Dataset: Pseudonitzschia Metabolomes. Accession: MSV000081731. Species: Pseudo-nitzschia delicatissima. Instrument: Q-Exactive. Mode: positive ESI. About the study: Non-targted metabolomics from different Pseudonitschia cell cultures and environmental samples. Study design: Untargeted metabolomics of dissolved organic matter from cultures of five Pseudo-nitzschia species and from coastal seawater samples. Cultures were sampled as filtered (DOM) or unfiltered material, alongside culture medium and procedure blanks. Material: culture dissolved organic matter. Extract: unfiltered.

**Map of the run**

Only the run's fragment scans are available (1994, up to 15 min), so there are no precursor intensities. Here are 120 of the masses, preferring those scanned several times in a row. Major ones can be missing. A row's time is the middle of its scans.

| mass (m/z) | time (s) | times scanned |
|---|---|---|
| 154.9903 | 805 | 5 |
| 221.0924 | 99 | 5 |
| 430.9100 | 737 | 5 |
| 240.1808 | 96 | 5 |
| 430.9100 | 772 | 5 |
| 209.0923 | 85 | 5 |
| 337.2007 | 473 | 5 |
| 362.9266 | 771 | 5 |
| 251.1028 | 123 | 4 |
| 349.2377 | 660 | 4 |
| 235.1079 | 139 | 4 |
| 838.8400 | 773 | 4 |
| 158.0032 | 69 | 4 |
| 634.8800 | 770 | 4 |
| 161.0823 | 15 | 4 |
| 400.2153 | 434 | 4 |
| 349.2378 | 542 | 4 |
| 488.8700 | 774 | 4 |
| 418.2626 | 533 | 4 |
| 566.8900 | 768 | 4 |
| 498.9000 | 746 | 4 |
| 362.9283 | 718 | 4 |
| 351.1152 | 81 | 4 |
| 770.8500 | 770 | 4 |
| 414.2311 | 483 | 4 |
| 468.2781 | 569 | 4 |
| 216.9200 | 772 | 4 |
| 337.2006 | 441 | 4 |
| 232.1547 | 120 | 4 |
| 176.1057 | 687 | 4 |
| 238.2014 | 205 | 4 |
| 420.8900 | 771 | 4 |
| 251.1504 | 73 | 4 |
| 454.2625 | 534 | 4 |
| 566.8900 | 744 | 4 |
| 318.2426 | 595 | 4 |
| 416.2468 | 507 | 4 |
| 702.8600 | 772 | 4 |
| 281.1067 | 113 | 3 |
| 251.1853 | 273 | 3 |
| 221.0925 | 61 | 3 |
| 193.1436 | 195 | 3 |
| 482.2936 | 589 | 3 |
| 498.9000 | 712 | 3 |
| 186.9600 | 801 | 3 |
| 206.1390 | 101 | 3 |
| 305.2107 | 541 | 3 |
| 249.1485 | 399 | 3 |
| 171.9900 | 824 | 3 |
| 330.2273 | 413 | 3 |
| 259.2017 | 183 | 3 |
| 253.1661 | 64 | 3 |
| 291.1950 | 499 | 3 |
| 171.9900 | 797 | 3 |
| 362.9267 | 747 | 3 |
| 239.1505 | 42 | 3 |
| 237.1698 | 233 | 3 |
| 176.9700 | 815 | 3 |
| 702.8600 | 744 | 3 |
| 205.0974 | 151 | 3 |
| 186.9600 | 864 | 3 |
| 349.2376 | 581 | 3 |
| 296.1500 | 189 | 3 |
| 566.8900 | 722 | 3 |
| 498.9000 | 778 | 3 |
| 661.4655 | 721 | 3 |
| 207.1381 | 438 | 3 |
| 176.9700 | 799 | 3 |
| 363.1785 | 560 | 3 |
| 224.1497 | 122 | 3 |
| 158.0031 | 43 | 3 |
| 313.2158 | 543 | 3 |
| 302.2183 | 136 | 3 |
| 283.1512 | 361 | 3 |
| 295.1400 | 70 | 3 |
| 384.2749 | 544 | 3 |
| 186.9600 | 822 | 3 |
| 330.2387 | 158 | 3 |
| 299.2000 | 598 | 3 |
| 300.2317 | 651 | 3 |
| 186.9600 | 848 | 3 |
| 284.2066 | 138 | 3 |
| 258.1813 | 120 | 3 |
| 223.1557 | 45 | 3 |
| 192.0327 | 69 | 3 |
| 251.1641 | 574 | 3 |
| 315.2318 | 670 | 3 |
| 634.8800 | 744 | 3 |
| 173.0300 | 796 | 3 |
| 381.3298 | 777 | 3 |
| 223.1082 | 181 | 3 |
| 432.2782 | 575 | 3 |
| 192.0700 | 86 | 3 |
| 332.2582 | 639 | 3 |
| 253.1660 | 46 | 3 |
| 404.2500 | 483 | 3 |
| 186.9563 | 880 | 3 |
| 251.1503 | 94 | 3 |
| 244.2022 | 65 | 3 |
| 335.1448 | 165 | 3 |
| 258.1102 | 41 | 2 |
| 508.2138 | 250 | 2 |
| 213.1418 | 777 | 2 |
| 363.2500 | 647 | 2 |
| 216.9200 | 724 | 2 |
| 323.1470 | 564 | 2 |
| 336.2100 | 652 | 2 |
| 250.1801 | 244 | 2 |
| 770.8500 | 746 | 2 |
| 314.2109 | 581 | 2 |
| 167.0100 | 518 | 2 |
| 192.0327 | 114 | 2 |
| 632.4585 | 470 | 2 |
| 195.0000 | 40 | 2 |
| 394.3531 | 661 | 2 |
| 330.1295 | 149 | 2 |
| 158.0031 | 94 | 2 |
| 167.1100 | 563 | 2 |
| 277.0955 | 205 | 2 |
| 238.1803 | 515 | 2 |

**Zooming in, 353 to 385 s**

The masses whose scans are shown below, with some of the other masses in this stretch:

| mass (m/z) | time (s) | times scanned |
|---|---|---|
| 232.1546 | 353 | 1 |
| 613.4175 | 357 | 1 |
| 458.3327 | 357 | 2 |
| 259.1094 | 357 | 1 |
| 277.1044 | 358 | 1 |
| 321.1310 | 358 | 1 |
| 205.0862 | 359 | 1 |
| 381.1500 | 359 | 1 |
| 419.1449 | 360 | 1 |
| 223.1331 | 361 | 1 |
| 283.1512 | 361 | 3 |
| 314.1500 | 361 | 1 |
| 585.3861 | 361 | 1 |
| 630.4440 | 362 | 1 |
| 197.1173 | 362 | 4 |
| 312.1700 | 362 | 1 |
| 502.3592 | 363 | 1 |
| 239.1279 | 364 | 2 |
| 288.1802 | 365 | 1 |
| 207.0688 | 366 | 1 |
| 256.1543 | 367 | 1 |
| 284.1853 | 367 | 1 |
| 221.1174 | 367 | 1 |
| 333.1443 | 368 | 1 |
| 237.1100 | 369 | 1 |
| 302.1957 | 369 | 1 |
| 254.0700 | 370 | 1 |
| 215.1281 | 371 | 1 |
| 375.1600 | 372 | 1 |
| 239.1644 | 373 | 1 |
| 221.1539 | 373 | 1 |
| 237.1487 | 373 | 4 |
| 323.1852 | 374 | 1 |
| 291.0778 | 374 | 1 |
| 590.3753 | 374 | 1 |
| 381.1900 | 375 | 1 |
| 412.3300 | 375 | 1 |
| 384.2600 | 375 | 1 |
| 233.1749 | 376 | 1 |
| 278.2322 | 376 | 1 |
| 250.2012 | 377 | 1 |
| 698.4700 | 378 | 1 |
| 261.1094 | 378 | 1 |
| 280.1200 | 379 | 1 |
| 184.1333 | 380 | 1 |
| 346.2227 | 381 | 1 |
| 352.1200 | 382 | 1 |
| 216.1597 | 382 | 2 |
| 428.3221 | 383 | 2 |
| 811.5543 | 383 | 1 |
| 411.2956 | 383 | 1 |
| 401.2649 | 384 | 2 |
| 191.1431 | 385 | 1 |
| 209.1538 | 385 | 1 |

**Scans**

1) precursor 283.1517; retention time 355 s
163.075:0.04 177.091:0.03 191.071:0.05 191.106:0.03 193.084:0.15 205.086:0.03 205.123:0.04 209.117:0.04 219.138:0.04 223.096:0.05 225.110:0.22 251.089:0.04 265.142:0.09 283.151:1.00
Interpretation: Neutral losses: H2O to 265.142. Formula candidates: C13H24NaO5+ 0.14. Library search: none.

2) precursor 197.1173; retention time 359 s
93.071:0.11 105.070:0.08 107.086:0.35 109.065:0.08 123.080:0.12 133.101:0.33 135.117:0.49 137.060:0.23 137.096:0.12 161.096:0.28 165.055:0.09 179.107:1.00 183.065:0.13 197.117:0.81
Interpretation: [M+H]+, C11H16O3, CC1(C)CC(O)CC2(C)OC(=O)C=C12, Loliolide [level 2]. Compound class: Benzofurans.
Peaks:
  197.117 C11H17O3+ precursor
  179.107 C11H15O2+
  161.096 C11H13O+
  137.096 C9H13O+
  137.060 C8H9O2+
  135.117 C10H15+
  133.101 C10H13+
  123.080 C8H11O+
  109.065 C7H9O+
  107.086 C8H11+
  105.070 C8H9+

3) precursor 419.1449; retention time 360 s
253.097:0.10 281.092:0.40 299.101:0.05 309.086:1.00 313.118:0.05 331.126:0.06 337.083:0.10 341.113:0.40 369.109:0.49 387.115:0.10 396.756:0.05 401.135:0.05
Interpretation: Ion formula probably C20H23N2O8+.
Peaks:
  401.135 C20H21N2O7+
  369.109 C19H17N2O6+
  341.113 C18H17N2O5+
  337.083 C18H13N2O5+
  313.118 C17H17N2O4+
  309.086 C17H13N2O4+
  281.092 C16H13N2O3+
  253.097 C15H13N2O2+

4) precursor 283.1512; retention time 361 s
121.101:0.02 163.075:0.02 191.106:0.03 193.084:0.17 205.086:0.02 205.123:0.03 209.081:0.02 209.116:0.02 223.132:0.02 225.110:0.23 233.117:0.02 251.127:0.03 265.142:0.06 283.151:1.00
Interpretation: Neutral losses: H2O to 265.142. Small ions: 121.101 C9H13+. No confident formula. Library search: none.

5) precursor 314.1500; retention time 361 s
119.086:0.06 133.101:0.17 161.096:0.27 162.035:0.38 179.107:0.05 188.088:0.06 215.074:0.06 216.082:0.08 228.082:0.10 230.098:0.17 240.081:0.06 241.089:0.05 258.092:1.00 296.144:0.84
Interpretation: Small ions: 133.101 C10H13+, 119.086 C9H11+. No confident formula. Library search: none.

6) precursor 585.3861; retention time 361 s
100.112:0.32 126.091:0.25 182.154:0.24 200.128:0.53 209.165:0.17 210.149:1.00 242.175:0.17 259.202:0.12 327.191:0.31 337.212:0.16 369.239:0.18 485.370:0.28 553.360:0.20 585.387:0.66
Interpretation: Ion formula probably C29H53N4O8+.
Peaks:
  585.387 C29H53N4O8+ precursor
  553.360 C28H49N4O7+
  485.370 C25H49N4O5+
  369.239 C19H33N2O5+
  337.212 C18H29N2O4+
  327.191 C16H27N2O5+
  259.202 C13H27N2O3+
  242.175 C13H24NO3+
  210.149 C12H20NO2+
  209.165 C12H21N2O+
  200.128 C10H18NO3+
  182.154 C11H20NO+
  126.091 C7H12NO+
  100.112 C6H14N+

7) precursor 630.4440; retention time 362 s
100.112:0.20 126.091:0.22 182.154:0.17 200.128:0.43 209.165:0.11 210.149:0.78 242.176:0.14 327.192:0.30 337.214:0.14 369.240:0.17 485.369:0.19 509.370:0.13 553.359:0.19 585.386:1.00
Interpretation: Neutral losses: C2H7N to 585.386. Small ions: 126.091 C7H12NO+, 100.112 C6H14N+. No confident formula. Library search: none.

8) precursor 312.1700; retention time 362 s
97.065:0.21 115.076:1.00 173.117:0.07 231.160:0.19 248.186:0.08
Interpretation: Small ions: 115.076 C6H11O2+, 97.065 C6H9O+. Formula candidates: C18H22N3O2+ 0.21. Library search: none.

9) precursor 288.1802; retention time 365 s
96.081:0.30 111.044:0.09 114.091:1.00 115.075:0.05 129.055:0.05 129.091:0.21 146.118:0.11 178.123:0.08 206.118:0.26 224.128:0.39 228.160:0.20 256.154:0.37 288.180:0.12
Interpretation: Ion C14H26NO5+, likely [M+H]+ of C14H25NO5; structure open. Likely class: Fatty Acyls.
Peaks:
  288.180 C14H26NO5+ precursor
  256.154 C13H22NO4+
  228.160 C12H22NO3+
  224.128 C12H18NO3+
  206.118 C12H16NO2+
  178.123 C11H16NO+
  146.118 C7H16NO2+
  129.091 C7H13O2+
  129.055 C6H9O3+
  115.075 C6H11O2+
  114.091 C6H12NO+
  111.044 C6H7O2+
  96.081 C6H10N+
Chance of each structure for C14H25NO5 [M+H]+:
  COC(=O)CCCCCNC(=O)CCCCCC(=O)O (in silico), p=10%
  COC(=O)CCCCCNC(=O)CCCCC(=O)OC (in silico), p=5%
  none of these, p=85%

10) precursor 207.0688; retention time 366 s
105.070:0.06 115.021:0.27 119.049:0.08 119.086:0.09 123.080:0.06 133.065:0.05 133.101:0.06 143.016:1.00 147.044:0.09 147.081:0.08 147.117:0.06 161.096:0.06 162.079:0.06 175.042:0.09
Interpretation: Small ions: 119.086 C9H11+, 105.070 C8H9+. Formula candidates: C8H15O4S+ 0.43. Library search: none.

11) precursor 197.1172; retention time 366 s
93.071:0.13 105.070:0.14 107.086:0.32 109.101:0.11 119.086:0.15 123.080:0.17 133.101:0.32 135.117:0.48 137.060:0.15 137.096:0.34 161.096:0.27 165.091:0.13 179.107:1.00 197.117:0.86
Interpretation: C11H16O3, seen as [M+H]+. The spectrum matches Loliolide, CC1(C)CC(O)CC2(C)OC(=O)C=C12 (MSI level 2). Regioisomers cannot be ruled out by MS2.
Peaks:
  197.117 C11H17O3+ precursor
  179.107 C11H15O2+
  161.096 C11H13O+
  137.096 C9H13O+
  137.060 C8H9O2+
  135.117 C10H15+
  133.101 C10H13+
  123.080 C8H11O+
  119.086 C9H11+
  109.101 C8H13+
  107.086 C8H11+
  105.070 C8H9+

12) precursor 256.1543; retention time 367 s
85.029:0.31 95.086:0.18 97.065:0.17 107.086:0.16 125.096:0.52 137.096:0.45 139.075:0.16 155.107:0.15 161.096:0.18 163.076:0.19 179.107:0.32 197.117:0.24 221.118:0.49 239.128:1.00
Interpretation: Composition C13H22NO4+; not identified further.
Peaks:
  239.128 C13H19O4+
  221.118 C13H17O3+
  197.117 C11H17O3+
  179.107 C11H15O2+
  163.076 C10H11O2+
  161.096 C11H13O+
  155.107 C9H15O2+
  139.075 C8H11O2+
  137.096 C9H13O+
  125.096 C8H13O+
  107.086 C8H11+
  97.065 C6H9O+
  95.086 C7H11+
  85.029 C4H5O2+

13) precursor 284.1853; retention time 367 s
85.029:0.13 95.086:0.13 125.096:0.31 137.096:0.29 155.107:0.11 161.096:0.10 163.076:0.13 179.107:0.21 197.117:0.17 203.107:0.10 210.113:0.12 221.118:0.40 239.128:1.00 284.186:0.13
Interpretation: Ion C15H26NO4+, likely [M+NH4]+ of C15H22O4; structure open. This scan alone may not settle the call.
Peaks:
  284.186 C15H26NO4+ precursor
  239.128 C13H19O4+
  221.118 C13H17O3+
  210.113 C11H16NO3+
  203.107 C13H15O2+
  197.117 C11H17O3+
  179.107 C11H15O2+
  155.107 C9H15O2+
  137.096 C9H13O+
  125.096 C8H13O+
  95.086 C7H11+
  85.029 C4H5O2+

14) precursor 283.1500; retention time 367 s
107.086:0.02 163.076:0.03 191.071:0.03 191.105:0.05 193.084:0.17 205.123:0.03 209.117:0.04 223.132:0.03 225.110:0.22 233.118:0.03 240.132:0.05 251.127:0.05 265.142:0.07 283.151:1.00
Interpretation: Small ions: 107.086 C8H11+. No confident formula. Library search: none.

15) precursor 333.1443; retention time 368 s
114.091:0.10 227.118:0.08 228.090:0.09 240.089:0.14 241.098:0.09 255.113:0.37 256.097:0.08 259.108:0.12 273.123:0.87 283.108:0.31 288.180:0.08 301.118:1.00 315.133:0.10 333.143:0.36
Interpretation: Ion C17H21N2O5+, likely [M+H]+ of C17H20N2O5; structure open.
Peaks:
  333.143 C17H21N2O5+ precursor
  301.118 C16H17N2O4+
  283.108 C16H15N2O3+
  273.123 C15H17N2O3+
  259.108 C14H15N2O3+
  256.097 C15H14NO3+
  255.113 C15H15N2O2+
  241.098 C14H13N2O2+
  240.089 C14H12N2O2+•
  227.118 C14H15N2O+
  114.091 C6H12NO+

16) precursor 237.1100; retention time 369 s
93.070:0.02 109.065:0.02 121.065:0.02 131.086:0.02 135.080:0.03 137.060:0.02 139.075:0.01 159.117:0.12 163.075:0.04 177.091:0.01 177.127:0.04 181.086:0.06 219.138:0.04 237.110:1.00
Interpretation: Composition C11H18NaO4+; not identified further. Another ion of the same compound would help confirm this.
Peaks:
  237.110 C11H18NaO4+ precursor
  181.086 C10H13O3+
  177.091 C11H13O2+
  163.075 C10H11O2+
  139.075 C8H11O2+
  137.060 C8H9O2+
  135.080 C9H11O+
  131.086 C10H11+
  121.065 C8H9O+
  109.065 C7H9O+
  93.070 C7H9+

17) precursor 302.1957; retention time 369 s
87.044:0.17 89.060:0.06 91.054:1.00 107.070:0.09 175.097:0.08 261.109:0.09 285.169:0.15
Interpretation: Ion formula probably C15H28NO5+.
Peaks:
  285.169 C15H25O5+
  175.097 C8H15O4+
  107.070 C4H11O3+
  91.054 C7H7+
  89.060 C4H9O2+
  87.044 C4H7O2+

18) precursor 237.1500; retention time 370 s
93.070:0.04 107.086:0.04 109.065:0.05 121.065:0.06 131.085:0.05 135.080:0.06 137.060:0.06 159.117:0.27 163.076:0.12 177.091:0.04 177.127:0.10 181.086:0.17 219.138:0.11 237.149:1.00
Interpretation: Ion C14H21O3+, likely [M+H]+ of C14H20O3; structure open.
Peaks:
  237.149 C14H21O3+ precursor
  219.138 C14H19O2+
  181.086 C10H13O3+
  177.127 C12H17O+
  177.091 C11H13O2+
  163.076 C10H11O2+
  159.117 C12H15+
  137.060 C8H9O2+
  135.080 C9H11O+
  131.085 C10H11+
  121.065 C8H9O+
  109.065 C7H9O+
  107.086 C8H11+
  93.070 C7H9+

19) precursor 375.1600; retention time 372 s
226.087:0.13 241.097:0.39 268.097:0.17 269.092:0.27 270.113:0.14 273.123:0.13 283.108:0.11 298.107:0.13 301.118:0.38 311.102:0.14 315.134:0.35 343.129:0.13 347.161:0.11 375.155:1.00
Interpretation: Likely metal adduct ion.

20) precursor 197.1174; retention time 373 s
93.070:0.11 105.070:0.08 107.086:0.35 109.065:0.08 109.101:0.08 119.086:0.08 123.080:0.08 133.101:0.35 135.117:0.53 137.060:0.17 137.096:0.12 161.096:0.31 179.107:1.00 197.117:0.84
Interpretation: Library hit: Loliolide; C11H16O3; [M+H]+; CC1(C)CC(O)CC2(C)OC(=O)C=C12.
Peaks:
  197.117 C11H17O3+ precursor
  179.107 C11H15O2+
  161.096 C11H13O+
  137.096 C9H13O+
  137.060 C8H9O2+
  135.117 C10H15+
  133.101 C10H13+
  123.080 C8H11O+
  119.086 C9H11+
  109.101 C8H13+
  109.065 C7H9O+
  107.086 C8H11+
  105.070 C8H9+
  93.070 C7H9+

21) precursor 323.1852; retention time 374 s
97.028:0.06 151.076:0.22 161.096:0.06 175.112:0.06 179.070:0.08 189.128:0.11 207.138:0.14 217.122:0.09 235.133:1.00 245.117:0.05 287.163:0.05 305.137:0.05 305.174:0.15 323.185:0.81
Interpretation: Composition C18H27O5+; not identified further.
Peaks:
  323.185 C18H27O5+ precursor
  305.174 C18H25O4+
  287.163 C18H23O3+
  245.117 C15H17O3+
  235.133 C14H19O3+
  217.122 C14H17O2+
  207.138 C13H19O2+
  189.128 C13H17O+
  179.070 C10H11O3+
  175.112 C12H15O+
  161.096 C11H13O+
  151.076 C9H11O2+
  97.028 C5H5O2+

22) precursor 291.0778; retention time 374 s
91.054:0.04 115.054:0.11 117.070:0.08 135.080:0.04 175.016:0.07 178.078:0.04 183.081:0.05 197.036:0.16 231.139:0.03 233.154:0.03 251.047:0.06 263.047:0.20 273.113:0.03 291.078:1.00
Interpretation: Likely metal adduct ion.

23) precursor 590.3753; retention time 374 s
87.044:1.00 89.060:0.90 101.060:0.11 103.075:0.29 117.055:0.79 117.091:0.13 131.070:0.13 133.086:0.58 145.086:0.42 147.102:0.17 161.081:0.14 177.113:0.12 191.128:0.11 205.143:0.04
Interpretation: Ion C26H56NO13+, likely [M+NH4]+ of C26H52O13; structure open.
Peaks:
  205.143 C10H21O4+
  191.128 C9H19O4+
  177.113 C8H17O4+
  161.081 C7H13O4+
  147.102 C7H15O3+
  145.086 C7H13O3+
  133.086 C6H13O3+
  131.070 C6H11O3+
  117.091 C6H13O2+
  117.055 C5H9O3+
  103.075 C5H11O2+
  101.060 C5H9O2+
  89.060 C4H9O2+
  87.044 C4H7O2+
Chance of each structure for C26H52O13 [M+NH4]+:
  COC(=O)COCCOCCOCCOCCOCCOCCOCCOCCOCCOCCOC(C)C, p=8%
  CCOCCOCCOCCOCCOCCOCCOCCOCCOCCOCCOCCC(=O)OC, p=3%
  none of these, p=89%

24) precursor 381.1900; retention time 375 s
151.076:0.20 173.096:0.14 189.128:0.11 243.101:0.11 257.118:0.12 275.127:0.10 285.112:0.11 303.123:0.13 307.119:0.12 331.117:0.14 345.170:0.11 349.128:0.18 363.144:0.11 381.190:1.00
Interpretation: Ion formula probably C20H29O7+.
Peaks:
  381.190 C20H29O7+ precursor
  345.170 C20H25O5+
  307.119 C16H19O6+
  303.123 C17H19O5+
  285.112 C17H17O4+
  275.127 C16H19O4+
  189.128 C13H17O+
  173.096 C12H13O+
  151.076 C9H11O2+
Chance of each structure for C20H28O7 [M+H]+:
  C=C1C(=O)OC2C=C(C)C3(OC)CC(O)C(C)(CC(OC(=O)C(C)C)C12)O3, p=14%
  C=C1C(=O)OC2C=C(CO)C3(O)CCC(C)(CC(OC(=O)C(C)CC)C12)O3, p=5%
  1beta-Methoxydiversifolin, C=C1C(=O)OC2C=C(C)C3(O)CC(OC)C(C)(CC(OC(=O)C(C)C)C12)O3, p=3%
  none of these, p=78%

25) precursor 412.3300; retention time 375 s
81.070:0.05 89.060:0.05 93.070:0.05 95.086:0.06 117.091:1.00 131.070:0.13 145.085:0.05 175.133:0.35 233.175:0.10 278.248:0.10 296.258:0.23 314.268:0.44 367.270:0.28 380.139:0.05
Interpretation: Small ions: 131.070 C6H11O3+, 117.091 C6H13O2+, 95.086 C7H11+, 81.070 C6H9+. No confident formula. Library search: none.

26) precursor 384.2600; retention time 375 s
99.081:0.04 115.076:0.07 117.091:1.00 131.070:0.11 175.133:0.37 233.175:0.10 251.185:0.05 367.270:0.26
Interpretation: Formula candidates: C17H38NO8+ 0.53. If right, neutral C17H34O8, [M+NH4]+. Under C17H38NO8+: assigned product ions: 251.185 C12H27O5+, 233.175 C12H25O4+, 175.133 C9H19O3+, 131.070 C6H11O3+, 117.091 C6H13O2+, 115.076 C6H11O2+, 99.081 C6H11O+. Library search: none.

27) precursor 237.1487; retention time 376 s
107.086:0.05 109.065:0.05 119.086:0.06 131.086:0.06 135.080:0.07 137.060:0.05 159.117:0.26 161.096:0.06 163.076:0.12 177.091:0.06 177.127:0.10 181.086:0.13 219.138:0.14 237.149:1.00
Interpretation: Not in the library, but it fragments like Zerumbone epoxide (CC1=CCCC2(C)OC2CC(C)(C)C=CC1=O) offset by +1.9793 = +O -CH2. That gives C14H20O3 ([M+H]+). The scaffold is a hypothesis.
Peaks:
  237.149 C14H21O3+ precursor
  219.138 C14H19O2+
  181.086 C10H13O3+
  177.127 C12H17O+
  177.091 C11H13O2+
  163.076 C10H11O2+
  161.096 C11H13O+
  159.117 C12H15+
  137.060 C8H9O2+
  135.080 C9H11O+
  131.086 C10H11+
  119.086 C9H11+
  109.065 C7H9O+
  107.086 C8H11+

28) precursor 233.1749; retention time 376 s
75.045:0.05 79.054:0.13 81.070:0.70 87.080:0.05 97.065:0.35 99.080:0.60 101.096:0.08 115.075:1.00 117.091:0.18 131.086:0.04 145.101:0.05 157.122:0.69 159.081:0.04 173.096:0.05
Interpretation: Composition C12H25O4+; not identified further.
Peaks:
  157.122 C9H17O2+
  145.101 C11H13+
  131.086 C10H11+
  117.091 C6H13O2+
  115.075 C6H11O2+
  101.096 C6H13O+
  99.080 C6H11O+
  97.065 C6H9O+
  87.080 C5H11O+
  81.070 C6H9+
  79.054 C6H7+
  75.045 C3H7O2+

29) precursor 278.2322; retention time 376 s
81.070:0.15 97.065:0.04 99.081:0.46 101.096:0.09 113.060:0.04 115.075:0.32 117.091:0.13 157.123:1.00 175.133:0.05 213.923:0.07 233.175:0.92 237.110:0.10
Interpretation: Neutral losses: C2H7N to 233.175. Small ions: 117.091 C6H13O2+, 101.096 C6H13O+. Formula candidates: C14H32NO4+ 0.13. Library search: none.

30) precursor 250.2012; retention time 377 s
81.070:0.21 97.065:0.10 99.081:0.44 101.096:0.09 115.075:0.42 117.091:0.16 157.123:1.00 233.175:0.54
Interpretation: Ion C12H28NO4+, likely [M+NH4]+ of C12H24O4; structure open.
Peaks:
  233.175 C12H25O4+
  157.123 C9H17O2+
  117.091 C6H13O2+
  115.075 C6H11O2+
  101.096 C6H13O+
  99.081 C6H11O+
  97.065 C6H9O+
  81.070 C6H9+

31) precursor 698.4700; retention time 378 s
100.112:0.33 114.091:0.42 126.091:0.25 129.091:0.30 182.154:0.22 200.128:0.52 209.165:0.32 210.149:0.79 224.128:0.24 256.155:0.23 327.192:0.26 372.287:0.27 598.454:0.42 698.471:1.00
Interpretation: Ion formula probably C35H64N5O9+.
Peaks:
  698.471 C35H64N5O9+ precursor
  598.454 C31H60N5O6+
  372.287 C19H38N3O4+
  327.192 C16H27N2O5+
  256.155 C13H22NO4+
  224.128 C12H18NO3+
  210.149 C12H20NO2+
  209.165 C12H21N2O+
  200.128 C10H18NO3+
  182.154 C11H20NO+
  129.091 C7H13O2+
  126.091 C7H12NO+
  114.091 C6H12NO+
  100.112 C6H14N+

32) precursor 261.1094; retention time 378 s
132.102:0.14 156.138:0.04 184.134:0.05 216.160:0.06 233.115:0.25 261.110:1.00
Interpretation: Ion formula probably C13H18NaO4+. This scan alone may not settle the call.

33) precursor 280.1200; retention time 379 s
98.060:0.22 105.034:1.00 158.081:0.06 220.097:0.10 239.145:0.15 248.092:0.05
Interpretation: Small ions: 158.081 C7H12NO3+, 98.060 C5H8NO+. No confident formula. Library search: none.

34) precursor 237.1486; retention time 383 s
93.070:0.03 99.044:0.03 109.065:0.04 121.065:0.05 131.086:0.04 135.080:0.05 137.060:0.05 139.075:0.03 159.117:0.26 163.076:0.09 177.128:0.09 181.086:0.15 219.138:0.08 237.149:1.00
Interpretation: Composition C14H21O3+; not identified further.
Peaks:
  237.149 C14H21O3+ precursor
  219.138 C14H19O2+
  181.086 C10H13O3+
  177.128 C12H17O+
  163.076 C10H11O2+
  159.117 C12H15+
  139.075 C8H11O2+
  137.060 C8H9O2+
  135.080 C9H11O+
  131.086 C10H11+
  121.065 C8H9O+
  109.065 C7H9O+
  99.044 C5H7O2+
  93.070 C7H9+

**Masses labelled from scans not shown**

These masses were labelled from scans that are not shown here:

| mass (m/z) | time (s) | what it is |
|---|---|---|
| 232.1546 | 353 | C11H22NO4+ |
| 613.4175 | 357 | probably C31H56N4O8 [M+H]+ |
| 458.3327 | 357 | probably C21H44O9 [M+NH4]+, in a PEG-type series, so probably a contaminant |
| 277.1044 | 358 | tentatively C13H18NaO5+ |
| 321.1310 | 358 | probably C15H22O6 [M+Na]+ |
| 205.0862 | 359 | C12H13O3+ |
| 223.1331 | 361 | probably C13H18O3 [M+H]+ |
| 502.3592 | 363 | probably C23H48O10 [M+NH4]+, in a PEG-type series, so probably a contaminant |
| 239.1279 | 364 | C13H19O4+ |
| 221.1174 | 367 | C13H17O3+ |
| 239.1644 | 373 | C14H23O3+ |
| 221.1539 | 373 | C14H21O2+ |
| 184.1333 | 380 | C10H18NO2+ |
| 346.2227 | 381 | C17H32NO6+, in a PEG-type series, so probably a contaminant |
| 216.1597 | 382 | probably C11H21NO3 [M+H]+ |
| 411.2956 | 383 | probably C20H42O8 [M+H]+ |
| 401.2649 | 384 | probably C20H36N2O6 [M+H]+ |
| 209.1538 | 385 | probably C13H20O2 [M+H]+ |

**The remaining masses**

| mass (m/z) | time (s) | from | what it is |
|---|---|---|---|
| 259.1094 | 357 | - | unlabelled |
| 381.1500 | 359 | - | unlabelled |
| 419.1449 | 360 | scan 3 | tentatively C20H23N2O8+ |
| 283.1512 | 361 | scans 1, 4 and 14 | unlabelled |
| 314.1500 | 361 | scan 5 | unlabelled |
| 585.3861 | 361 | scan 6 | tentatively C29H53N4O8+ |
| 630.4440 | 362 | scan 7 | unlabelled |
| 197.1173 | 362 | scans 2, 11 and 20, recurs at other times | putatively Loliolide, C11H16O3 [M+H]+ (perhaps background, or a peak's tail) |
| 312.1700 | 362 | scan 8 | unlabelled |
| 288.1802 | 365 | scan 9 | probably C14H25NO5 [M+H]+ |
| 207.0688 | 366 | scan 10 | unlabelled |
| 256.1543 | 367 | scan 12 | C13H22NO4+ |
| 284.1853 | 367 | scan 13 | probably C15H22O4 [M+NH4]+ |
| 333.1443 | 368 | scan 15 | probably C17H20N2O5 [M+H]+ |
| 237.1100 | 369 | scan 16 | probably C11H18NaO4+ |
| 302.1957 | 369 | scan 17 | tentatively C15H28NO5+, in a PEG-type series, so probably a contaminant |
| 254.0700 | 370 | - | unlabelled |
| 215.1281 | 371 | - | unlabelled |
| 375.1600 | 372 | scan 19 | probably a metal adduct ion |
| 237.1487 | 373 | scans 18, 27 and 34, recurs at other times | probably C14H20O3 [M+H]+ (perhaps background, or a peak's tail) |
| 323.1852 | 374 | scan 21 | C18H27O5+ |
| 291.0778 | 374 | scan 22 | probably a metal adduct ion |
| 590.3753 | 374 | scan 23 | probably C26H52O13 [M+NH4]+ |
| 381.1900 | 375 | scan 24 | tentatively C20H29O7+ |
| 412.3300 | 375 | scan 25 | unlabelled |
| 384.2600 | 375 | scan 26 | unlabelled |
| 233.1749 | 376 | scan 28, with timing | probably [M+H]+ of the molecule that gives 250.2012 (C12H24O4) |
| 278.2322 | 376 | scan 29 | unlabelled |
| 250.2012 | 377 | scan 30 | probably C12H24O4 [M+NH4]+ |
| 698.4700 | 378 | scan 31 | tentatively C35H64N5O9+ |
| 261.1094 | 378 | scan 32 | tentatively C13H18NaO4+ |
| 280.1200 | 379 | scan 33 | unlabelled |
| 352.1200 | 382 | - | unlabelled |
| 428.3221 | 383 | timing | probably [M+NH4]+ of the molecule that gives 411.2956 (C20H42O8) |
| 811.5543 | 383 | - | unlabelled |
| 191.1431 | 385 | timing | probably [M+H-H2O]+ of the molecule that gives 209.1538 (C13H20O2) |

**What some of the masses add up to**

- At 377 s, 2 masses probably come from one molecule, C12H24O4: 250.2012 [M+NH4]+ and 233.1749 [M+H]+.
- At 383 s, 2 masses probably come from one molecule, C20H42O8: 411.2956 [M+H]+ and 428.3221 [M+NH4]+.
- At 385 s, 2 masses probably come from one molecule, C13H20O2: 209.1538 [M+H]+ and 191.1431 [M+H-H2O]+.